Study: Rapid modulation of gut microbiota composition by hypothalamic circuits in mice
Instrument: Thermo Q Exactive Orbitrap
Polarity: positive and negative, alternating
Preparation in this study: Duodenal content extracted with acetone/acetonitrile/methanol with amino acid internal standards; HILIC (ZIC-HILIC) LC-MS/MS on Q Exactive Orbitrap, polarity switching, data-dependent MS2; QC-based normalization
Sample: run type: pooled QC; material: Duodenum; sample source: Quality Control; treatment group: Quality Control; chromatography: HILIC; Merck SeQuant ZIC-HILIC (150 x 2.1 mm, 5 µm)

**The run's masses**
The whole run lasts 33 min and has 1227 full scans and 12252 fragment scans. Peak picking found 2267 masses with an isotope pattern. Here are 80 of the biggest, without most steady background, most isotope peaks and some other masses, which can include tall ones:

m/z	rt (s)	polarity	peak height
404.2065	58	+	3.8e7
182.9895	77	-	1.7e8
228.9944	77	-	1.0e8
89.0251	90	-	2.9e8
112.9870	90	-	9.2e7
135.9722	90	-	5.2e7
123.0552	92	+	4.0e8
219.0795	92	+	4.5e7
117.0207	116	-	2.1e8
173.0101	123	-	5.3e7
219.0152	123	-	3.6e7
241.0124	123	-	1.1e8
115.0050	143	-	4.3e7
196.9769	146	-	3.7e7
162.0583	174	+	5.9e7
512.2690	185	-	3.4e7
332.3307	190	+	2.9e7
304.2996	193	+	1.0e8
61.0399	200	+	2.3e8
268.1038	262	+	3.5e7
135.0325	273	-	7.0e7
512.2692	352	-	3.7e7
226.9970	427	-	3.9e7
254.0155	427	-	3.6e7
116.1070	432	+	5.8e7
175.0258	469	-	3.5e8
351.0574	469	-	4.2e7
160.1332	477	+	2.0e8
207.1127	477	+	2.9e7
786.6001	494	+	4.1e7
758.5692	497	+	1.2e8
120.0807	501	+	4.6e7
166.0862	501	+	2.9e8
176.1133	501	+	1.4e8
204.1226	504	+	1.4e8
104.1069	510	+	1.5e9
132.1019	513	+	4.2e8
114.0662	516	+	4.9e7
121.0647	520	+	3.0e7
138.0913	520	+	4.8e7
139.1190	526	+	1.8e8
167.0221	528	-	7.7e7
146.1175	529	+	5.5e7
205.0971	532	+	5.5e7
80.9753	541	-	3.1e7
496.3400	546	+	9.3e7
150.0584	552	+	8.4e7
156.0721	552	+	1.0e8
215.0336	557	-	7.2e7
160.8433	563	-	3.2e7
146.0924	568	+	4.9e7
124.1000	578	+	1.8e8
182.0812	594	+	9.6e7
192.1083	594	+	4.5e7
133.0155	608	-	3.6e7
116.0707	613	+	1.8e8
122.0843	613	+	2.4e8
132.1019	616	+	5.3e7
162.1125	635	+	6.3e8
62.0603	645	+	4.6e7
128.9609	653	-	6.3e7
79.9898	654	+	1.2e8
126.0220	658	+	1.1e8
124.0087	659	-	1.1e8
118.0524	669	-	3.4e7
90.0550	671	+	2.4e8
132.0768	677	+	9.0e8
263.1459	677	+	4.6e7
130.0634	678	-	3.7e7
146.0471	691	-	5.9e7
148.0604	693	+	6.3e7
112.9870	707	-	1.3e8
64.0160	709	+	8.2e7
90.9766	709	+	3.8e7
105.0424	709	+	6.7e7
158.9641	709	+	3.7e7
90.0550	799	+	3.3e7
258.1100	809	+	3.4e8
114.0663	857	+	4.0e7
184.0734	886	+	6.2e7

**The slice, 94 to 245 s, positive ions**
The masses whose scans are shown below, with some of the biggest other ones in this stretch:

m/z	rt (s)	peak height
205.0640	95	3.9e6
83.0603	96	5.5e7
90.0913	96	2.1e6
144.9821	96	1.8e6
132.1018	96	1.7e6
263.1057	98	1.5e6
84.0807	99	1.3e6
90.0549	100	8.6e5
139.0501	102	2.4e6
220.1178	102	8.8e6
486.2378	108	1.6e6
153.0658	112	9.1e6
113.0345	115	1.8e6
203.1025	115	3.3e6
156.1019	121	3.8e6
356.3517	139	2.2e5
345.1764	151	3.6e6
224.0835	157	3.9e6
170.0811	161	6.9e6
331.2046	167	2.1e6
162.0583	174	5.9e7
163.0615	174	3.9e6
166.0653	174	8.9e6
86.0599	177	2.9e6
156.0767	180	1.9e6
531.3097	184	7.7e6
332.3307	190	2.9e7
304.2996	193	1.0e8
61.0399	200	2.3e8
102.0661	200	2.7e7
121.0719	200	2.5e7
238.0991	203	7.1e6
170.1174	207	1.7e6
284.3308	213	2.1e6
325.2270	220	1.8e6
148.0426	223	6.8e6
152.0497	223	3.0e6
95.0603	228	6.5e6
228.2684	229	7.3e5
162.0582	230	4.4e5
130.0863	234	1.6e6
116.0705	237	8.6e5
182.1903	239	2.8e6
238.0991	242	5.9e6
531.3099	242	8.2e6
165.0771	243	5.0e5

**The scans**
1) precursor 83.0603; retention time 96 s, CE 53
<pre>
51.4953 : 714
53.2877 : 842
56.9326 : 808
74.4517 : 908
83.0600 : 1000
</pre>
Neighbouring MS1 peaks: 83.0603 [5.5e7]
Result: The ion is C4H7N2+. A better scan would help confirm this. Some main peaks are unassigned, so the spectrum may be mixed.

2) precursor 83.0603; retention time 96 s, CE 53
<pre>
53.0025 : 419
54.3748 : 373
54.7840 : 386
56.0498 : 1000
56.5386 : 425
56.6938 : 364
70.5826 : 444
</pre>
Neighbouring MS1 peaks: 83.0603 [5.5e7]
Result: Likely formula C4H6N2 ([M+H]+, ion C4H7N2+). Some main peaks are unassigned, so the spectrum may be mixed.

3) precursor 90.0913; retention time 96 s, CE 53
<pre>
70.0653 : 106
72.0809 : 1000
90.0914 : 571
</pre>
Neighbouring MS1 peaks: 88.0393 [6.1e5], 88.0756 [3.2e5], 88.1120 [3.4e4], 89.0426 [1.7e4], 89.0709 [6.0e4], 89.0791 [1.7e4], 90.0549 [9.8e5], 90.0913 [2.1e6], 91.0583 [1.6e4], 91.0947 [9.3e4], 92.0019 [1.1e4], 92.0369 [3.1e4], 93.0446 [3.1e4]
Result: [M+H]+ of C4H11NO, probably Dimethylethanolamine, CN(C)CCO. Likely class: Organonitrogen compounds.
Candidates for C4H11NO [M+H]+, with the chance of each:
  Dimethylethanolamine, CN(C)CCO 0.77
  not listed 0.23
Peak assignments:
  90.0914 precursor
  72.0809 C4H10N+ (loss of H2O)

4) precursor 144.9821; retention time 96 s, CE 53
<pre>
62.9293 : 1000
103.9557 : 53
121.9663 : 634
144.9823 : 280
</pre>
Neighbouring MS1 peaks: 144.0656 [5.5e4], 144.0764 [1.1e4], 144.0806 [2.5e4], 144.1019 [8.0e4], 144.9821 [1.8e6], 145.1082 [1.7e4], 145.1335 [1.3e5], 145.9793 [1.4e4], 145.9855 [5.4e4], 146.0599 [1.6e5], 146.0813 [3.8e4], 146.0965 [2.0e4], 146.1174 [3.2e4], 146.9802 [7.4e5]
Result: Reads as inorganic or metal-containing ion.

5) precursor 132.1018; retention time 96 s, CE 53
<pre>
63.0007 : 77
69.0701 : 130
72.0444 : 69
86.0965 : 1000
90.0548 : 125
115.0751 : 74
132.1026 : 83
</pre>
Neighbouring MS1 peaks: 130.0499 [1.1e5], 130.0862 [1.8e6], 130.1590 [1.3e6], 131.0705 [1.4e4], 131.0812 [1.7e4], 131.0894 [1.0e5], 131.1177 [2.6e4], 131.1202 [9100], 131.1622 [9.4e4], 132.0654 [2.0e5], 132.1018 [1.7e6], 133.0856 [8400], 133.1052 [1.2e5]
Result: Tentatively Leucine, CC(C)CC(N)C(=O)O or a related isomer (C6H13NO2, [M+H]+). Likely class: Carboxylic acids and derivatives.
Peak assignments:
  132.1026 precursor
  115.0751 C6H11O2+ (loss of NH3)
  90.0548 C3H8NO2+ (loss of C3H6)
  86.0965 C5H12N+ (loss of CH2O2)
  72.0444 C3H6NO+ (loss of C3H8O)
  69.0701 C5H9+ (loss of CH5NO2)

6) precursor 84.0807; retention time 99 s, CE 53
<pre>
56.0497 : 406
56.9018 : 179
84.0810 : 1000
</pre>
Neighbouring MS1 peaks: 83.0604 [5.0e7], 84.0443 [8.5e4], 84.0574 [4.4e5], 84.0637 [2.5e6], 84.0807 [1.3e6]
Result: The ion is C5H10N+. A better scan would help confirm this. The spectrum may be mixed.
Candidates for C5H9N [M+H]+, with the chance of each:
  Pentanenitrile, CCCCC#N 0.09
  2-Methylbutyronitrile, CCC(C)C#N 0.04
  not listed 0.87
Peak assignments:
  84.0810 precursor
  56.0497 C3H6N+ (loss of C2H4)

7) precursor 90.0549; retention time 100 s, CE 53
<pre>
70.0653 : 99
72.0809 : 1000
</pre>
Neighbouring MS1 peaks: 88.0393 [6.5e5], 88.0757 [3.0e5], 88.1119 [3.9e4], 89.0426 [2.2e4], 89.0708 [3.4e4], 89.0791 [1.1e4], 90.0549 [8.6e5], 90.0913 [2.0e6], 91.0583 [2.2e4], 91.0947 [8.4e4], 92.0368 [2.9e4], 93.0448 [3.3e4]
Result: The ion is C3H8NO2+. May be an in-source fragment. Some main peaks are unassigned, so the spectrum may be mixed. The spectrum may be mixed.

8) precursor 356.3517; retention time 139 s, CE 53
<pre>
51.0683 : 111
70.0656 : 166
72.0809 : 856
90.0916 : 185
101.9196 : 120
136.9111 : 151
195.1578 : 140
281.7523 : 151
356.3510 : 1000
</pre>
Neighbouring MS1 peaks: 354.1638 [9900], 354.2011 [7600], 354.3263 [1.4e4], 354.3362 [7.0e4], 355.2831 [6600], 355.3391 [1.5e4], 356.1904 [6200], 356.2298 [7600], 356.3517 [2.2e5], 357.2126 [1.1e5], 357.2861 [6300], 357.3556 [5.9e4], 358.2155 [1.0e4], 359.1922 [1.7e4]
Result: Likely formula C22H45NO2 ([M+H]+, ion C22H46NO2+). A better scan would help confirm this.
Candidates for C22H45NO2 [M+H]+, with the chance of each:
  2-(dimethylamino)ethyl octadecanoate, CCCCCCCCCCCCCCCCCC(=O)OCCN(C)C 0.19
  not listed 0.81
Peak assignments:
  356.3510 precursor
  90.0916 C4H12NO+
  72.0809 C4H10N+
  70.0656 C4H8N+

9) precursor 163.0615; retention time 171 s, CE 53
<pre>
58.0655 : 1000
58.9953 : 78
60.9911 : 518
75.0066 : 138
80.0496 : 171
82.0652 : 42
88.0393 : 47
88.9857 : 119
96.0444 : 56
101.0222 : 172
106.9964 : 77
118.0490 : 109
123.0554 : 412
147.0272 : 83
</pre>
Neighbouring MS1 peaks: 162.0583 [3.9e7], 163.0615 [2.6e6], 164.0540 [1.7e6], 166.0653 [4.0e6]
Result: The ion is C6H12NO2S+. What was isolated is the M+1 isotope of that ion.

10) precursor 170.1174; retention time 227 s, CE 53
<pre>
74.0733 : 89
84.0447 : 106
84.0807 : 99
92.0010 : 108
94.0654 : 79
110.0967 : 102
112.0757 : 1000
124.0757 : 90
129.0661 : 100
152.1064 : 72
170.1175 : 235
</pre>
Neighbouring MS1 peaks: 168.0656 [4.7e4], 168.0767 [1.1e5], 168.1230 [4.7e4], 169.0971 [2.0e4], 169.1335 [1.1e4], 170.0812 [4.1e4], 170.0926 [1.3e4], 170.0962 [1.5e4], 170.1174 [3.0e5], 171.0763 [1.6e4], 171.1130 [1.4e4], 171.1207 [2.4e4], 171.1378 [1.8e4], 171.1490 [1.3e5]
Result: The ion is C9H16NO2+.
Peak assignments:
  170.1175 precursor
  152.1064 C9H14NO+ (loss of H2O)
  124.0757 C7H10NO+ (loss of C2H6O)
  112.0757 C6H10NO+ (loss of C3H6O)
  110.0967 C7H12N+ (loss of C2H4O2)
  94.0654 C6H8N+ (loss of C3H8O2)
  84.0807 C5H10N+ (loss of C4H6O2)
  84.0447 C4H6NO+ (loss of C5H10O)

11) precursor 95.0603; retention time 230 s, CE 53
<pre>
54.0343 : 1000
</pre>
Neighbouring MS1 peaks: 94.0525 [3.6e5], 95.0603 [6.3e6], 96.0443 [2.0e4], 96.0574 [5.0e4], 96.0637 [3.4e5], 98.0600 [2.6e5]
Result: The ion is C5H7N2+.
Peak assignments:
  54.0343 C3H4N+ (loss of C2H3N)

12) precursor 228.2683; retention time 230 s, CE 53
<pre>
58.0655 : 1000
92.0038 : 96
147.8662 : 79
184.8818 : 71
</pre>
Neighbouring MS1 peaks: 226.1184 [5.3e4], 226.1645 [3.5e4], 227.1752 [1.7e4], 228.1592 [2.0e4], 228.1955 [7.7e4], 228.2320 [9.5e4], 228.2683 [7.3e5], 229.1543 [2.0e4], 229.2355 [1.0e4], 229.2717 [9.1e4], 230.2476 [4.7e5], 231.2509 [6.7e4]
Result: The ion is C15H34N+. Likely class: Organonitrogen compounds.
Peak assignments:
  58.0655 C3H8N+

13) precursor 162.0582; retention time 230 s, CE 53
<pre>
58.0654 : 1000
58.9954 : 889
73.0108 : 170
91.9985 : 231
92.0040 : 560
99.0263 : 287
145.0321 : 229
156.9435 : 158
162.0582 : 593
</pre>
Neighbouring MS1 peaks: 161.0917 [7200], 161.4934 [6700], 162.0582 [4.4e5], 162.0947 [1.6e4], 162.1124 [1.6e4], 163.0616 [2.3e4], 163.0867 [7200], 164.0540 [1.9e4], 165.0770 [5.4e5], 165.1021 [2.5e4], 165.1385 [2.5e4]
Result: Likely formula C6H11NO2S ([M+H]+, ion C6H12NO2S+). Likely class: Carboxylic acids and derivatives.
Candidates for C6H11NO2S [M+H]+, with the chance of each:
  CC1(C)NC(C(=O)O)CS1 0.29
  2-ethyl-1,3-thiazolidine-4-carboxylic acid, CCC1NC(C(=O)O)CS1 0.24
  6-methylthiomorpholine-3-carboxylic acid, CC1CNC(C(=O)O)CS1 0.04
  not listed 0.43
Peak assignments:
  162.0582 precursor
  145.0321 C6H9O2S+ (loss of NH3)
  99.0263 C5H7S+ (loss of CH5NO2)
  73.0108 C3H5S+ (loss of C3H7NO2)
  58.9954 C2H3S+
  58.0654 C3H8N+

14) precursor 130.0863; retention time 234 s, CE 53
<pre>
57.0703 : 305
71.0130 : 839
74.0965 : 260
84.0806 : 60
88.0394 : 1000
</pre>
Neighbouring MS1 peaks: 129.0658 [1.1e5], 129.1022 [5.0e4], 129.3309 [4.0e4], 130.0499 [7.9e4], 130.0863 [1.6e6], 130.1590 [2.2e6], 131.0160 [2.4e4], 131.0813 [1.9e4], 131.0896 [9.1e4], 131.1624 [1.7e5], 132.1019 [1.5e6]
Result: Likely formula C6H11NO2 ([M+H]+, ion C6H12NO2+).
Candidates for C6H11NO2 [M+H]+, with the chance of each:
  CC(C)NC(=O)C=CO (in silico) 0.09
  3-propoxyprop-2-enamide, CCCOC=CC(N)=O 0.03
  3-hydroxy-N-propylprop-2-enamide, CCCNC(=O)C=CO 0.03
  not listed 0.85
Peak assignments:
  88.0394 C3H6NO2+ (loss of C3H6)
  84.0806 C5H10N+ (loss of CH2O2)
  74.0965 C4H12N+ (loss of C2O2)
  71.0130 C3H3O2+ (loss of C3H9N)
  57.0703 C4H9+ (loss of C2H3NO2)

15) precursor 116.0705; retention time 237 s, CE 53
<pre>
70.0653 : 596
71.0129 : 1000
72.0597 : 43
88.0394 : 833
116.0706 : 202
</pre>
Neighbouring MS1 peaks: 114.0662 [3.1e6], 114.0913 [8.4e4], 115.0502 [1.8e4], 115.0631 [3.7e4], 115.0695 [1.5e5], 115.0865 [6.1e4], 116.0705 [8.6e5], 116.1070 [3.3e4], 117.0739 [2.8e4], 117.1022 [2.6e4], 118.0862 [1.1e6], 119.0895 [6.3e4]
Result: Likely formula C5H9NO2 ([M+H]+, ion C5H10NO2+).
Peak assignments:
  116.0706 precursor
  88.0394 C3H6NO2+ (loss of C2H4)
  71.0129 C3H3O2+ (loss of C2H7N)
  70.0653 C4H8N+ (loss of CH2O2)

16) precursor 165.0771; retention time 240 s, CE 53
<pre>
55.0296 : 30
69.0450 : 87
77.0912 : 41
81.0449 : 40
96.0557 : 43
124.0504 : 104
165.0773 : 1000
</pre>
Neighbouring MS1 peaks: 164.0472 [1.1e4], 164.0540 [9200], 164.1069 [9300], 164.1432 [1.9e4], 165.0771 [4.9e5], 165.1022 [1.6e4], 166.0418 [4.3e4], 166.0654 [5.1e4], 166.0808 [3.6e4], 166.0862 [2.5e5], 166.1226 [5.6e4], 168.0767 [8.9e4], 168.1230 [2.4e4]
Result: The ion is C7H9N4O+. Likely class: Imidazopyrimidines.
Peak assignments:
  165.0773 precursor
  124.0504 C5H6N3O+ (loss of C2H3N)
  96.0557 C4H6N3+ (loss of C3H3NO)
  81.0449 C4H5N2+ (loss of C3H4N2O)
  69.0450 C3H5N2+ (loss of C4H4N2O)
  55.0296 C2H3N2+

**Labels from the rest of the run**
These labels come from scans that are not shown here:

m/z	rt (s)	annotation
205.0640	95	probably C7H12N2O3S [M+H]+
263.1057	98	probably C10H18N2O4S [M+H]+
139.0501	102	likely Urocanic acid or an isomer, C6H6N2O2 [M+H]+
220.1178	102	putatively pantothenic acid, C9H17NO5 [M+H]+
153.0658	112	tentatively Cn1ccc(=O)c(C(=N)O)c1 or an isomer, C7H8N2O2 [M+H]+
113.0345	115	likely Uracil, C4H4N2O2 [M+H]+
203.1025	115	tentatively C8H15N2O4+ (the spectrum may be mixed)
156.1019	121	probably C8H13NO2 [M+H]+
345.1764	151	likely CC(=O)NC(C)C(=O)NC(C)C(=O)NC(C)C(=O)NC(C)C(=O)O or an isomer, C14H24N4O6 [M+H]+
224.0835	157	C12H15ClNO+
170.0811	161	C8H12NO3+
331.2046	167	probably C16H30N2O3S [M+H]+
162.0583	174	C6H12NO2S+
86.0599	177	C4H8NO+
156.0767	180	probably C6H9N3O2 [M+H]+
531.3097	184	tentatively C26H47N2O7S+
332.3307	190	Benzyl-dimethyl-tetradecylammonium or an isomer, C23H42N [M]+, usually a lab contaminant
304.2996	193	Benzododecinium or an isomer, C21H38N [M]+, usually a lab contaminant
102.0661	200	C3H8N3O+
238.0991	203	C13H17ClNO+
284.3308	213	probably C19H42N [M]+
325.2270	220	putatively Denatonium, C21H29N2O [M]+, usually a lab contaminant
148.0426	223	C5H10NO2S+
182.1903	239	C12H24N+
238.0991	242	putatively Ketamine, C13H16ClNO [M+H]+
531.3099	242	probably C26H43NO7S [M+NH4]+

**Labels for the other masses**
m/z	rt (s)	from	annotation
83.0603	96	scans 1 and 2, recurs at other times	probably C4H6N2 [M+H]+ (the spectrum may be mixed) (perhaps background, or a peak's tail)
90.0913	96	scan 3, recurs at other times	likely Dimethylethanolamine, C4H11NO [M+H]+ (perhaps background, or a peak's tail)
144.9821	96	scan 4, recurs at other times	probably an inorganic or metal-containing ion (perhaps background, or a peak's tail)
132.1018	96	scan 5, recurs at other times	tentatively Leucine or an isomer, C6H13NO2 [M+H]+ (perhaps background, or a peak's tail)
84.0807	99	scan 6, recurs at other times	probably C5H10N+ (the spectrum may be mixed) (perhaps background, or a peak's tail)
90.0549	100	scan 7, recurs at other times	probably C3H8NO2+ (the spectrum may be mixed) (perhaps background, or a peak's tail)
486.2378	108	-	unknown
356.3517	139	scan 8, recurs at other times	probably C22H45NO2 [M+H]+ (perhaps background, or a peak's tail)
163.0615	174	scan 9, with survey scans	probably an isotope peak of 162.0583
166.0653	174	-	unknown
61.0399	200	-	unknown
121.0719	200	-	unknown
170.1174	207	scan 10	C9H16NO2+
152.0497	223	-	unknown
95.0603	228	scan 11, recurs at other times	C5H7N2+ (perhaps background, or a peak's tail)
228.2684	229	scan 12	C15H34N+
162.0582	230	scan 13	probably C6H11NO2S [M+H]+
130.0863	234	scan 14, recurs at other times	probably C6H11NO2 [M+H]+ (perhaps background, or a peak's tail)
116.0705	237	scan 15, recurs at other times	probably C5H9NO2 [M+H]+ (perhaps background, or a peak's tail)
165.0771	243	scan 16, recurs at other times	C7H9N4O+ (perhaps background, or a peak's tail)